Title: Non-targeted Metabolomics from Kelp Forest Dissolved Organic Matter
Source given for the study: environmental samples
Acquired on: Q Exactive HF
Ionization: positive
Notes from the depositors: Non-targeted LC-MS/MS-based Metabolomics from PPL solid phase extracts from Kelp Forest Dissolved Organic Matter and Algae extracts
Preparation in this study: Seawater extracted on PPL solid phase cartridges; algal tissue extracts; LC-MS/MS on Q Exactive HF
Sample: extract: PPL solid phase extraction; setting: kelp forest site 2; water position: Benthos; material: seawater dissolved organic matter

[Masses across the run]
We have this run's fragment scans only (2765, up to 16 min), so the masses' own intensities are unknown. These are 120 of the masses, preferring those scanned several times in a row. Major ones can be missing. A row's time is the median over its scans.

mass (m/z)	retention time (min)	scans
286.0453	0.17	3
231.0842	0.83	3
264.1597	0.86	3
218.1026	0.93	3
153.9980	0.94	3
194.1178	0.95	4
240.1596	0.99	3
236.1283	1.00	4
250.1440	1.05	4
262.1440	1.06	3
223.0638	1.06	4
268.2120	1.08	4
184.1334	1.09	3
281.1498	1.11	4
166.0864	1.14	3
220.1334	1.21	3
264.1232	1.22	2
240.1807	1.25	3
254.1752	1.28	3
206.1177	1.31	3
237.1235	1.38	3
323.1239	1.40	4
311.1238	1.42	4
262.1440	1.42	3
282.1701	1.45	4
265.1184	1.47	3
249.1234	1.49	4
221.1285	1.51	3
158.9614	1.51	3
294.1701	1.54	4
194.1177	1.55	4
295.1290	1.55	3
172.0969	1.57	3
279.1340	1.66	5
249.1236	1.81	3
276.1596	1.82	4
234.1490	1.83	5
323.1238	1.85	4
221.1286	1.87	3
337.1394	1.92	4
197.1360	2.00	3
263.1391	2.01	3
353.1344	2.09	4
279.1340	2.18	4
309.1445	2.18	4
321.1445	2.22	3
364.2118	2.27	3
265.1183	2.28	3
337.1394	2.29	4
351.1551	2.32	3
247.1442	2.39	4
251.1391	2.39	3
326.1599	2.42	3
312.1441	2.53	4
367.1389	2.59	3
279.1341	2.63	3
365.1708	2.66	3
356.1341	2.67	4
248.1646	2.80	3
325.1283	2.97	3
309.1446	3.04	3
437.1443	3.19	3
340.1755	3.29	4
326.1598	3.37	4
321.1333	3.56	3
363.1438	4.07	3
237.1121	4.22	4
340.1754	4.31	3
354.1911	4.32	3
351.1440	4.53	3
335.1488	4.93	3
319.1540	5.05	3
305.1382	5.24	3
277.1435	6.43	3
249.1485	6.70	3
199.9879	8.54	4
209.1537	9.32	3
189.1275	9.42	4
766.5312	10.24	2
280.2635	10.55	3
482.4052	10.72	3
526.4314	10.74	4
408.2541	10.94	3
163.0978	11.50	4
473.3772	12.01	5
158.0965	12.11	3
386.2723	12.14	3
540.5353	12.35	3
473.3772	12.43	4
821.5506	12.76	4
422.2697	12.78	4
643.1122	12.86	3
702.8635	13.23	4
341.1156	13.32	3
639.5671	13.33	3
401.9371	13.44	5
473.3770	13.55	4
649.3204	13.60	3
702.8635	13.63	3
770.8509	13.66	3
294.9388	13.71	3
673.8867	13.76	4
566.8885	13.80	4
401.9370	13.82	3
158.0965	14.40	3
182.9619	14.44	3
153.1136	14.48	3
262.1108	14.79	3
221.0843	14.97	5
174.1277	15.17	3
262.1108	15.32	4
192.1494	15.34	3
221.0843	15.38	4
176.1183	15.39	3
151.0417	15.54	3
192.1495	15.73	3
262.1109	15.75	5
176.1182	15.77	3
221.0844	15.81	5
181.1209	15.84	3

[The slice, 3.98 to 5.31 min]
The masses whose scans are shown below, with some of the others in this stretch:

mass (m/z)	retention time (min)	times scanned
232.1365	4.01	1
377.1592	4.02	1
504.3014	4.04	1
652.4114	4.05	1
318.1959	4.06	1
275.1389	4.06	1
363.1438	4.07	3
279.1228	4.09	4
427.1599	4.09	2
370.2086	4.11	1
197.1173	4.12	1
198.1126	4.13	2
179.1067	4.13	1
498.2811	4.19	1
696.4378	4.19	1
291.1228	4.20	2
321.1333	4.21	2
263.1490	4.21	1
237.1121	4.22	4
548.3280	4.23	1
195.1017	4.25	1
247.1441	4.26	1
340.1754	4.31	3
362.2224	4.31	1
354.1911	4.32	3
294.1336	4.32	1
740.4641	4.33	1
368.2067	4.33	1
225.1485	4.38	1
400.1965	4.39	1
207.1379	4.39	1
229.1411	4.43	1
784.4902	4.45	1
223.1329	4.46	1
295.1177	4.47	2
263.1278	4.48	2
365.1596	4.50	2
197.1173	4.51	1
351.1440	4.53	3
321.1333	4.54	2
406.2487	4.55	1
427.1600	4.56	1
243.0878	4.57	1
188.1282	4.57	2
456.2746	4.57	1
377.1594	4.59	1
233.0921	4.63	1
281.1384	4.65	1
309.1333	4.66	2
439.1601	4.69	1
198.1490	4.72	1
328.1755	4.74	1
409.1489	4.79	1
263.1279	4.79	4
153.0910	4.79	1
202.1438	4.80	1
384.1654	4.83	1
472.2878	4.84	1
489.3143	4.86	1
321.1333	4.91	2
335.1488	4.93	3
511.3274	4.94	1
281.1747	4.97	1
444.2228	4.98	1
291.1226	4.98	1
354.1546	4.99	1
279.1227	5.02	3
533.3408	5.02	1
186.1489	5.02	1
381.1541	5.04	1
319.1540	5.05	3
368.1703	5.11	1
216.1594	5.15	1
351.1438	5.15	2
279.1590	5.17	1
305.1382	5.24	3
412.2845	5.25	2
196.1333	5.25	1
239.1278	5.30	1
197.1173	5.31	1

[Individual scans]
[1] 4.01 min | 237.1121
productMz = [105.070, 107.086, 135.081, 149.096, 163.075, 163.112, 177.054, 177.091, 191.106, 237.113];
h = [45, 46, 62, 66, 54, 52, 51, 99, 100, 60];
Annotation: The ion is C13H17O4+.
Peak assignments: 237.113 precursor; 191.106 C12H15O2+ (loss of CH2O2); 177.091 C11H13O2+ (loss of C2H4O2); 177.054 C10H9O3+ (loss of C3H8O); 163.112 C11H15O+ (loss of C2H2O3); 163.075 C10H11O2+ (loss of C3H6O2); 149.096 C10H13O+ (loss of C3H4O3); 135.081 C9H11O+; 107.086 C8H11+; 105.070 C8H9+

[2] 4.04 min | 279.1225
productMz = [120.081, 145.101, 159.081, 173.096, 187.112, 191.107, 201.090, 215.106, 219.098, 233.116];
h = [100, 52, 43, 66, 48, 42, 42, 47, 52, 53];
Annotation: Mass differences fit CH2O2 + H2O to 215.106. Fragments with one fitting formula: 173.096 C12H13O+, 145.101 C11H13+, 120.081 C8H10N+. Formula: undetermined. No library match.

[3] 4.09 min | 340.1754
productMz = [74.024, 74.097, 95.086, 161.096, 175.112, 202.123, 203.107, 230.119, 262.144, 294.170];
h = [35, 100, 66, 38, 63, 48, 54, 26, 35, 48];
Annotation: C17H26NO6+; most likely C17H25NO6 as [M+H]+. No structure assigned.
Peak assignments: 294.170 C16H24NO4+ (loss of CH2O2); 262.144 C15H20NO3+ (loss of C2H6O3); 230.119 C14H16NO2+; 203.107 C13H15O2+; 202.123 C13H16NO+; 175.112 C12H15O+; 161.096 C11H13O+; 95.086 C7H11+; 74.097 C4H12N+; 74.024 C2H4NO2+

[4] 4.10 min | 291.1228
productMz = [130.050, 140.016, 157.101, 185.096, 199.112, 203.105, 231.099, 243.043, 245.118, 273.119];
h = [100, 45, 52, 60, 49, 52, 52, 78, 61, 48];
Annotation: Mass differences fit CH2O2 to 245.118. Fragments with one fitting formula: 157.101 C12H13+, 130.050 C5H8NO3+. Formula: undetermined. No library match.

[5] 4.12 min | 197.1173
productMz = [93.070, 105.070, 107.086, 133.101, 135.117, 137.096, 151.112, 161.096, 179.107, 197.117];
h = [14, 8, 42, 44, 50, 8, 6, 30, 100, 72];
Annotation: Loliolide, C11H16O3, [M+H]+, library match (level 2). SMILES CC1(C)CC(O)CC2(C)OC(=O)C=C12.
Peak assignments: 197.117 precursor; 179.107 C11H15O2+ (loss of H2O); 161.096 C11H13O+ (loss of 2 H2O); 151.112 C10H15O+ (loss of CH2O2); 137.096 C9H13O+ (loss of C2H4O2); 135.117 C10H15+ (loss of CH2O3); 133.101 C10H13+ (loss of CH2O2 + H2O); 107.086 C8H11+ (loss of C3H6O3); 105.070 C8H9+ (loss of C3H8O3); 93.070 C7H9+

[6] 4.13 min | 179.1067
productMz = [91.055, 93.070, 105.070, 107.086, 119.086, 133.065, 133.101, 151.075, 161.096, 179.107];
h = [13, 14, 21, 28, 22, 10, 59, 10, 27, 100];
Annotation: Elutes with scan 5, and together they fit one molecule, C11H16O3, as [M+H]+ there and [M+H-H2O]+ here. That would make the ion C11H15O2+.
Peak assignments: 179.107 precursor; 161.096 C11H13O+ (loss of H2O); 151.075 C9H11O2+ (loss of C2H4); 133.101 C10H13+ (loss of CH2O2); 133.065 C9H9O+ (loss of C2H6O); 119.086 C9H11+ (loss of C2H4O2); 107.086 C8H11+ (loss of C3H4O2); 105.070 C8H9+ (loss of C3H6O2); 93.070 C7H9+ (loss of C4H6O2); 91.055 C7H7+ (loss of C4H8O2)

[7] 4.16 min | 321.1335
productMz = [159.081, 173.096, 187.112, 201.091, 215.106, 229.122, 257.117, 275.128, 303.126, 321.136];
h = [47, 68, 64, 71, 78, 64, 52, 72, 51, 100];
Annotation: C17H21O6+; most likely C17H20O6 as [M+H]+. No structure assigned.
Peak assignments: 321.136 precursor; 275.128 C16H19O4+ (loss of CH2O2); 257.117 C16H17O3+ (loss of CH2O2 + H2O); 229.122 C15H17O2+ (loss of C2H4O4); 201.091 C13H13O2+; 187.112 C13H15O+; 173.096 C12H13O+; 159.081 C11H11O+

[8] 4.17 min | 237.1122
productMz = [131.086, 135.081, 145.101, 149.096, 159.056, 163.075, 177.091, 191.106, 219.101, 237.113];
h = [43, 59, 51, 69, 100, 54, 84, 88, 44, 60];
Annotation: C13H17O4+; most likely C13H16O4 as [M+H]+. No structure assigned.
Peak assignments: 237.113 precursor; 191.106 C12H15O2+ (loss of CH2O2); 177.091 C11H13O2+ (loss of C2H4O2); 163.075 C10H11O2+ (loss of C3H6O2); 149.096 C10H13O+ (loss of C3H4O3); 145.101 C11H13+ (loss of C2H4O4); 135.081 C9H11O+; 131.086 C10H11+

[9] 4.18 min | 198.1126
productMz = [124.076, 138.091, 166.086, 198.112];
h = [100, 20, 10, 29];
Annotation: C10H16NO3+; most likely C10H15NO3 as [M+H]+. No structure assigned.
Peak assignments: 198.112 precursor; 166.086 C9H12NO2+ (loss of CH4O); 138.091 C8H12NO+ (loss of C2H4O2); 124.076 C7H10NO+ (loss of C3H6O2)

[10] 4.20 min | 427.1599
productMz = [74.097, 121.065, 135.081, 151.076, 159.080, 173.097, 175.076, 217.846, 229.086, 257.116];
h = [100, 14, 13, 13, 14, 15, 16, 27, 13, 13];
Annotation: Tentative composition C20H27O10+.
Peak assignments: 229.086 C14H13O3+; 175.076 C11H11O2+; 173.097 C12H13O+; 159.080 C11H11O+; 151.076 C9H11O2+; 135.081 C9H11O+; 121.065 C8H9O+

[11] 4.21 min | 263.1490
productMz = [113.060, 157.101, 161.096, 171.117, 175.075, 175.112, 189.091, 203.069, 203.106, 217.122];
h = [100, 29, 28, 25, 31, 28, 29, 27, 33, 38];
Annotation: C12H23O6+; most likely C12H22O6 as [M+H]+. No structure assigned.
Peak assignments: 175.075 C11H11O2+; 161.096 C11H13O+; 113.060 C6H9O2+
Candidates for C12H22O6 [M+H]+, with the chance of each: C=C(C)C(=O)OCCOCCOCCOCCO: 0.05; CC=CC(=O)OCCOCCOCCOCCO: 0.04; O=C(OCCOCCOCCOCCO)C1CC1 (in silico): 0.03; none of these: 0.88

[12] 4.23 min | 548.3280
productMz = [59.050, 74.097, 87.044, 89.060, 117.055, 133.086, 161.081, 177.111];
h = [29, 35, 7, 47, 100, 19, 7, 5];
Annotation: The ion is C23H50NO13+.
Peak assignments: 161.081 C7H13O4+; 133.086 C6H13O3+; 117.055 C5H9O3+; 89.060 C4H9O2+; 87.044 C4H7O2+; 59.050 C3H7O+

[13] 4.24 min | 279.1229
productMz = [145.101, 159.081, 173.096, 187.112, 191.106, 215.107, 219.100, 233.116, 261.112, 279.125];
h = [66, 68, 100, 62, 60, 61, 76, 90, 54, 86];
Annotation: Mass differences fit H2O to 261.112, CH2O2 + H2O to 215.107. Fragments with one fitting formula: 173.096 C12H13O+, 145.101 C11H13+. Formula: undetermined. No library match.

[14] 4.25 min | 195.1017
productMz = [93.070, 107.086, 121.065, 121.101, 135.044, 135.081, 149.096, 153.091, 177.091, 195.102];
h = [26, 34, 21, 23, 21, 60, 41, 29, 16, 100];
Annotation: The ion is C11H15O3+.
Peak assignments: 195.102 precursor; 177.091 C11H13O2+ (loss of H2O); 153.091 C9H13O2+ (loss of C2H2O); 149.096 C10H13O+ (loss of CH2O2); 135.081 C9H11O+ (loss of C2H4O2); 135.044 C8H7O2+ (loss of C3H8O); 121.101 C9H13+ (loss of C2H2O3); 121.065 C8H9O+ (loss of C3H6O2); 107.086 C8H11+ (loss of C3H4O3); 93.070 C7H9+

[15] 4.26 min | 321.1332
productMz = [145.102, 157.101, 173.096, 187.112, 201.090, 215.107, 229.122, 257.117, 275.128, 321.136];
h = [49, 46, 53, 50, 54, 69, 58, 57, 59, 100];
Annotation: C17H21O6+; most likely C17H20O6 as [M+H]+. No structure assigned.
Peak assignments: 321.136 precursor; 275.128 C16H19O4+ (loss of CH2O2); 257.117 C16H17O3+ (loss of CH2O2 + H2O); 229.122 C15H17O2+ (loss of C2H4O4); 215.107 C14H15O2+; 187.112 C13H15O+; 173.096 C12H13O+; 157.101 C12H13+; 145.102 C11H13+

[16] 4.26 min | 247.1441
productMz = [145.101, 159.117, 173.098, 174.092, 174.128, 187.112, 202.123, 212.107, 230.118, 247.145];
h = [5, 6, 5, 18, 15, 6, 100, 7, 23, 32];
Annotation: The ion is C14H19N2O2+.
Peak assignments: 247.145 precursor; 230.118 C14H16NO2+ (loss of NH3); 212.107 C14H14NO+ (loss of H2O + NH3); 202.123 C13H16NO+ (loss of CH3NO); 187.112 C13H15O+ (loss of CH4N2O); 174.128 C12H16N+ (loss of C2H3NO2); 174.092 C11H12NO+ (loss of C3H7NO); 159.117 C12H15+ (loss of C2H4N2O2); 145.101 C11H13+

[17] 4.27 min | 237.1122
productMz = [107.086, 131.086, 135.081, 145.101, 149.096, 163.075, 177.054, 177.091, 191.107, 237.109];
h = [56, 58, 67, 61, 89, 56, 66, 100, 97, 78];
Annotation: Mass differences fit CH2O2 to 191.107, C2H4O2 to 177.091. Fragments with one fitting formula: 149.096 C10H13O+, 145.101 C11H13+, 135.081 C9H11O+, 131.086 C10H11+, 107.086 C8H11+. Formula: undetermined. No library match.

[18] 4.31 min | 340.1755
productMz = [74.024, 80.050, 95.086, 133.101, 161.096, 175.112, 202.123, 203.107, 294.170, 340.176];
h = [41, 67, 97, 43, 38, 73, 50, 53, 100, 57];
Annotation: C17H26NO6+; most likely C17H25NO6 as [M+H]+. No structure assigned.
Peak assignments: 340.176 precursor; 294.170 C16H24NO4+ (loss of CH2O2); 203.107 C13H15O2+; 202.123 C13H16NO+; 175.112 C12H15O+; 161.096 C11H13O+; 133.101 C10H13+; 95.086 C7H11+; 80.050 C5H6N+; 74.024 C2H4NO2+

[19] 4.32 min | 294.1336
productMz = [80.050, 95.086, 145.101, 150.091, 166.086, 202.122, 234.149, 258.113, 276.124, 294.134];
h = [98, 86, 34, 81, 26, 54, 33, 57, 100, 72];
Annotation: C15H20NO5+; most likely C15H19NO5 as [M+H]+. No structure assigned.
Peak assignments: 294.134 precursor; 276.124 C15H18NO4+ (loss of H2O); 258.113 C15H16NO3+ (loss of 2 H2O); 202.122 C13H16NO+ (loss of C2H4O4); 166.086 C9H12NO2+; 150.091 C9H12NO+; 145.101 C11H13+; 95.086 C7H11+; 80.050 C5H6N+

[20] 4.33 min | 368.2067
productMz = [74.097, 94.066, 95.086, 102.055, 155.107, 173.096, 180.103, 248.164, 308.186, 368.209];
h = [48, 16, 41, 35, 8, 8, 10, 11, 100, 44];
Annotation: C19H30NO6+; most likely C19H29NO6 as [M+H]+. No structure assigned.
Peak assignments: 368.209 precursor; 308.186 C17H26NO4+ (loss of C2H4O2); 180.103 C10H14NO2+; 173.096 C12H13O+; 155.107 C9H15O2+; 102.055 C4H8NO2+; 95.086 C7H11+; 94.066 C6H8N+; 74.097 C4H12N+

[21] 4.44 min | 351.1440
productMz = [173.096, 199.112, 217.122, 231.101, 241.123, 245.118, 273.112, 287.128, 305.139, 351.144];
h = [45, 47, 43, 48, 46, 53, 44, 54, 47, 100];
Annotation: C18H23O7+; most likely C18H22O7 as [M+H]+. No structure assigned.
Peak assignments: 351.144 precursor; 305.139 C17H21O5+ (loss of CH2O2); 287.128 C17H19O4+ (loss of CH2O2 + H2O); 273.112 C16H17O4+ (loss of C2H6O3); 245.118 C15H17O3+; 241.123 C16H17O2+; 217.122 C14H17O2+; 199.112 C14H15O+; 173.096 C12H13O+

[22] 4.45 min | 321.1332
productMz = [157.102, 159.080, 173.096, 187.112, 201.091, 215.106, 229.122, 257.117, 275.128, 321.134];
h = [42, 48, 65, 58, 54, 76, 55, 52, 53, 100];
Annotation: C17H21O6+; most likely C17H20O6 as [M+H]+. No structure assigned.
Peak assignments: 321.134 precursor; 275.128 C16H19O4+ (loss of CH2O2); 257.117 C16H17O3+ (loss of CH2O2 + H2O); 229.122 C15H17O2+ (loss of C2H4O4); 201.091 C13H13O2+; 187.112 C13H15O+; 173.096 C12H13O+; 159.080 C11H11O+; 157.102 C12H13+

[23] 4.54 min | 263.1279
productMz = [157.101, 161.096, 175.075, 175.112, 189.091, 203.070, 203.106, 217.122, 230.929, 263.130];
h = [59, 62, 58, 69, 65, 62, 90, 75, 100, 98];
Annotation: Mass differences fit CH2O2 to 217.122, C2H4O2 to 203.106. Fragments with one fitting formula: 157.101 C12H13+. Formula: undetermined. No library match.

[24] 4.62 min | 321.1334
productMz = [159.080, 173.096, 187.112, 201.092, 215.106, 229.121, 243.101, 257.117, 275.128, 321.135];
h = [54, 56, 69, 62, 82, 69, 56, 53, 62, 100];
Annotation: C17H21O6+; most likely C17H20O6 as [M+H]+. No structure assigned.
Peak assignments: 321.135 precursor; 275.128 C16H19O4+ (loss of CH2O2); 257.117 C16H17O3+ (loss of CH2O2 + H2O); 243.101 C15H15O3+ (loss of C2H6O3); 201.092 C13H13O2+; 187.112 C13H15O+; 173.096 C12H13O+; 159.080 C11H11O+

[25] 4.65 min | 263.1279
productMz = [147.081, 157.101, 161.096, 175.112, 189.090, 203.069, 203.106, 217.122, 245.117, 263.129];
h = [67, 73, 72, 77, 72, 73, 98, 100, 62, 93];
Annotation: The ion is C15H19O4+.
Peak assignments: 263.129 precursor; 245.117 C15H17O3+ (loss of H2O); 175.112 C12H15O+ (loss of C3H4O3); 161.096 C11H13O+; 157.101 C12H13+; 147.081 C10H11O+

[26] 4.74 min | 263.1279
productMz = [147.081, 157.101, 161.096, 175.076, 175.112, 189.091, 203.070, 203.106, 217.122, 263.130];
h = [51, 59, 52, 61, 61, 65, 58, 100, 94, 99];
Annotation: The ion is C15H19O4+.
Peak assignments: 263.130 precursor; 217.122 C14H17O2+ (loss of CH2O2); 203.070 C12H11O3+ (loss of C3H8O); 189.091 C12H13O2+ (loss of C3H6O2); 175.112 C12H15O+ (loss of C3H4O3); 175.076 C11H11O2+ (loss of C4H8O2); 161.096 C11H13O+; 157.101 C12H13+; 147.081 C10H11O+

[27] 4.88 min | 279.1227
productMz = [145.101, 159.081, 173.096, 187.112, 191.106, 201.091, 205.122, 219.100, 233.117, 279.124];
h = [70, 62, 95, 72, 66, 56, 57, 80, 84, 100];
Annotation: The ion is C15H19O5+.
Peak assignments: 279.124 precursor; 205.122 C13H17O2+ (loss of C2H2O3); 201.091 C13H13O2+ (loss of C2H6O3); 187.112 C13H15O+ (loss of C2H4O4); 173.096 C12H13O+; 159.081 C11H11O+; 145.101 C11H13+

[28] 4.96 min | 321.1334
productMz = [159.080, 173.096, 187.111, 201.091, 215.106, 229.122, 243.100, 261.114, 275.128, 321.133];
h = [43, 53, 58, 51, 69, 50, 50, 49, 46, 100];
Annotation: The ion is C17H21O6+.
Peak assignments: 321.133 precursor; 275.128 C16H19O4+ (loss of CH2O2); 261.114 C15H17O4+ (loss of C2H4O2); 201.091 C13H13O2+; 187.111 C13H15O+; 173.096 C12H13O+; 159.080 C11H11O+

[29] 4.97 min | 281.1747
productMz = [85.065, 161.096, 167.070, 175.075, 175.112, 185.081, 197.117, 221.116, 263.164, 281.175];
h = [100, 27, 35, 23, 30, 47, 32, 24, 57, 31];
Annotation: C16H25O4+; most likely C16H24O4 as [M+H]+. No structure assigned.
Peak assignments: 281.175 precursor; 197.117 C11H17O3+ (loss of C5H8O); 185.081 C9H13O4+ (loss of C7H12); 175.112 C12H15O+; 167.070 C9H11O3+; 161.096 C11H13O+; 85.065 C5H9O+

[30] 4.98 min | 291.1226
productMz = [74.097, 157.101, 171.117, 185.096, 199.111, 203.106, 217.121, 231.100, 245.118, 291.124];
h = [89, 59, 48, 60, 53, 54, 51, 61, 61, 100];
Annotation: C16H19O5+; most likely C16H18O5 as [M+H]+. No structure assigned.
Peak assignments: 291.124 precursor; 245.118 C15H17O3+ (loss of CH2O2); 203.106 C13H15O2+ (loss of C3H4O3); 199.111 C14H15O+ (loss of C2H4O4); 185.096 C13H13O+; 171.117 C13H15+; 157.101 C12H13+

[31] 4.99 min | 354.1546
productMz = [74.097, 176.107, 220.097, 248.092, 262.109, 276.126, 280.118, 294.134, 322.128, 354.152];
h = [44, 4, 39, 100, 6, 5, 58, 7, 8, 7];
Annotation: C17H24NO7+; most likely C17H23NO7 as [M+H]+. No structure assigned.
Peak assignments: 354.152 precursor; 294.134 C15H20NO5+ (loss of C2H4O2); 280.118 C14H18NO5+ (loss of C3H6O2); 262.109 C14H16NO4+ (loss of C3H8O3); 248.092 C13H14NO4+; 220.097 C12H14NO3+; 176.107 C11H14NO+; 74.097 C4H12N+

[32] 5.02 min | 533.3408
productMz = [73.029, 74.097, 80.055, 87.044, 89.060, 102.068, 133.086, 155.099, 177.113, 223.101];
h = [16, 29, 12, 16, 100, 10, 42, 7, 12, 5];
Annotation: Fragments with one fitting formula: 133.086 C6H13O3+, 89.060 C4H9O2+, 87.044 C4H7O2+, 74.097 C4H12N+, 73.029 C3H5O2+. Formula: undetermined. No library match.

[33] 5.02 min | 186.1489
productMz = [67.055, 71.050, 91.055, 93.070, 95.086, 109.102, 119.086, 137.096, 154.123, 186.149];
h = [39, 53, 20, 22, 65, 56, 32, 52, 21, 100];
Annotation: C10H20NO2+; most likely C10H19NO2 as [M+H]+. No structure assigned.
Peak assignments: 186.149 precursor; 154.123 C9H16NO+ (loss of CH4O); 137.096 C9H13O+; 119.086 C9H11+; 109.102 C8H13+ (loss of C2H7NO2); 95.086 C7H11+ (loss of C3H9NO2); 93.070 C7H9+; 91.055 C7H7+; 71.050 C4H7O+; 67.055 C5H7+

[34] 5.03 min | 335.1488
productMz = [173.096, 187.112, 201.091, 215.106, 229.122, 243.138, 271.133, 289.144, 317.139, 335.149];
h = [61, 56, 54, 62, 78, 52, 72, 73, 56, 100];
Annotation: The ion is C18H23O6+.
Peak assignments: 335.149 precursor; 317.139 C18H21O5+ (loss of H2O); 289.144 C17H21O4+ (loss of CH2O2); 271.133 C17H19O3+ (loss of CH2O2 + H2O); 229.122 C15H17O2+; 201.091 C13H13O2+; 187.112 C13H15O+; 173.096 C12H13O+

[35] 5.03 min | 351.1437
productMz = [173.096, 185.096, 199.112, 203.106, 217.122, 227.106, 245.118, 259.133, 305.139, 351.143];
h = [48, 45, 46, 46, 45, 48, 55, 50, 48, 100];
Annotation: C18H23O7+; most likely C18H22O7 as [M+H]+. No structure assigned.
Peak assignments: 351.143 precursor; 305.139 C17H21O5+ (loss of CH2O2); 259.133 C16H19O3+ (loss of C2H4O4); 245.118 C15H17O3+; 227.106 C15H15O2+; 217.122 C14H17O2+; 199.112 C14H15O+; 185.096 C13H13O+; 173.096 C12H13O+

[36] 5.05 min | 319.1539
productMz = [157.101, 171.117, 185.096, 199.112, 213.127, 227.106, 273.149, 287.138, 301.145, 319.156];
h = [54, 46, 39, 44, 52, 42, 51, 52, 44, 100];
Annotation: C18H23O5+; most likely C18H22O5 as [M+H]+. No structure assigned.
Peak assignments: 319.156 precursor; 301.145 C18H21O4+ (loss of H2O); 273.149 C17H21O3+ (loss of CH2O2); 227.106 C15H15O2+ (loss of C3H8O3); 213.127 C15H17O+; 199.112 C14H15O+; 185.096 C13H13O+; 171.117 C13H15+; 157.101 C12H13+

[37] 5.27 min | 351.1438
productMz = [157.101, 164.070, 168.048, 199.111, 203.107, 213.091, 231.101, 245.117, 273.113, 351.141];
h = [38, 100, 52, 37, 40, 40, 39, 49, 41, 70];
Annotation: Formula: undetermined. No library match.

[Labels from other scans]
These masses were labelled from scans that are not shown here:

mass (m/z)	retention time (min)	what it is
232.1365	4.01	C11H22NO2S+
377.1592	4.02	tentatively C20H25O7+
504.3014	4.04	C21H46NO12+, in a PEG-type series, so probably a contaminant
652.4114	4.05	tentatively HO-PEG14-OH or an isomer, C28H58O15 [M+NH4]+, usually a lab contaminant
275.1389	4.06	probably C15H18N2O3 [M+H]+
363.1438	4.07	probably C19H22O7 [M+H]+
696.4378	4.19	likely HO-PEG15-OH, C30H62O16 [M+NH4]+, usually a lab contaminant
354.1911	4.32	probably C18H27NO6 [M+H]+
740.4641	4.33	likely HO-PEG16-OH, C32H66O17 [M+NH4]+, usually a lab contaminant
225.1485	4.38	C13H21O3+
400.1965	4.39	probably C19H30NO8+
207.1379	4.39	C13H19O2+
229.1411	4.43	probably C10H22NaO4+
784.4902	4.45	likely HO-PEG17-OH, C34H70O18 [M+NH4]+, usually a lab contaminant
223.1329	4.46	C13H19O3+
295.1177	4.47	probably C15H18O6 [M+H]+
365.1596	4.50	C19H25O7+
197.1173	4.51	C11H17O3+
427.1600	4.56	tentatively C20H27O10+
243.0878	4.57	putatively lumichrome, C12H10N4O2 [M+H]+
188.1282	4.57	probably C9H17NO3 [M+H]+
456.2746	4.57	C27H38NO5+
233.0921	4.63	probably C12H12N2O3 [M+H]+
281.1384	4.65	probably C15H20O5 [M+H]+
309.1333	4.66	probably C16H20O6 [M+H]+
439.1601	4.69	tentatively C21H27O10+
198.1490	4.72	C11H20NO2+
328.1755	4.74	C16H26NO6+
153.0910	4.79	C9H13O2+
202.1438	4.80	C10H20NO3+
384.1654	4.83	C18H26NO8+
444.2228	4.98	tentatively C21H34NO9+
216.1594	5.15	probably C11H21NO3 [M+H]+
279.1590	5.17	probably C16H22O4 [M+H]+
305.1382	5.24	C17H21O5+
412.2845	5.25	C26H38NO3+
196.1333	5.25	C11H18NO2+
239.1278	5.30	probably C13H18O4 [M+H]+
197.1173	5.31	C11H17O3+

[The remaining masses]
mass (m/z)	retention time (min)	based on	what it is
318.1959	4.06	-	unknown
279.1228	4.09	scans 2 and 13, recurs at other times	unknown (perhaps background, or a peak's tail)
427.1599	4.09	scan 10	tentatively C20H27O10+
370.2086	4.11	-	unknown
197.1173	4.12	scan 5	putatively Loliolide, C11H16O3 [M+H]+
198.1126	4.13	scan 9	probably C10H15NO3 [M+H]+
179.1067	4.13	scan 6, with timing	probably [M+H-H2O]+ of the molecule that gives 197.1173 (putatively Loliolide)
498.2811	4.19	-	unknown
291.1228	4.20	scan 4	unknown
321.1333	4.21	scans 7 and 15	probably C17H20O6 [M+H]+
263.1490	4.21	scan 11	probably C12H22O6 [M+H]+
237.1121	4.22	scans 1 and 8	probably C13H16O4 [M+H]+
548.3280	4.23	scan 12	C23H50NO13+, in a PEG-type series, so probably a contaminant
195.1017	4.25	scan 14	C11H15O3+
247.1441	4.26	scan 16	C14H19N2O2+
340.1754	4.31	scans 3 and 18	probably C17H25NO6 [M+H]+
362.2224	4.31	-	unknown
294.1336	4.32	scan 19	probably C15H19NO5 [M+H]+
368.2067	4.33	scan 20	probably C19H29NO6 [M+H]+
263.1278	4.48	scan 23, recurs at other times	unknown (perhaps background, or a peak's tail)
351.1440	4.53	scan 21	probably C18H22O7 [M+H]+
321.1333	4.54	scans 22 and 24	probably C17H20O6 [M+H]+
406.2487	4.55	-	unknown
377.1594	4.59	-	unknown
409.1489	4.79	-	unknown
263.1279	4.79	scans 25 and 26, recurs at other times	C15H19O4+ (perhaps background, or a peak's tail)
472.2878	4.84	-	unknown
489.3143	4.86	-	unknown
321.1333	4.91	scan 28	C17H21O6+
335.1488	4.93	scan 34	C18H23O6+
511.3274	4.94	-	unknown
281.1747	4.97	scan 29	probably C16H24O4 [M+H]+
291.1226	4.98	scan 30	probably C16H18O5 [M+H]+
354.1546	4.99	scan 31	probably C17H23NO7 [M+H]+
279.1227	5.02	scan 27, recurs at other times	C15H19O5+ (perhaps background, or a peak's tail)
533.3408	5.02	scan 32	unknown
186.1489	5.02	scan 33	probably C10H19NO2 [M+H]+
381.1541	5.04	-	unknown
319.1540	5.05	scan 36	probably C18H22O5 [M+H]+
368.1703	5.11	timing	probably [M+NH4]+ of the molecule that gives 351.1438 (C18H22O7)
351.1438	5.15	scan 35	probably C18H22O7 [M+H]+

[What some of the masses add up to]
- At 4.12 min, 2 masses probably come from one molecule, putatively Loliolide (C11H16O3): 197.1173 [M+H]+ and 179.1067 [M+H-H2O]+.
- At 5.15 min, 2 masses probably come from one molecule, C18H22O7: 351.1438 [M+H]+ and 368.1703 [M+NH4]+.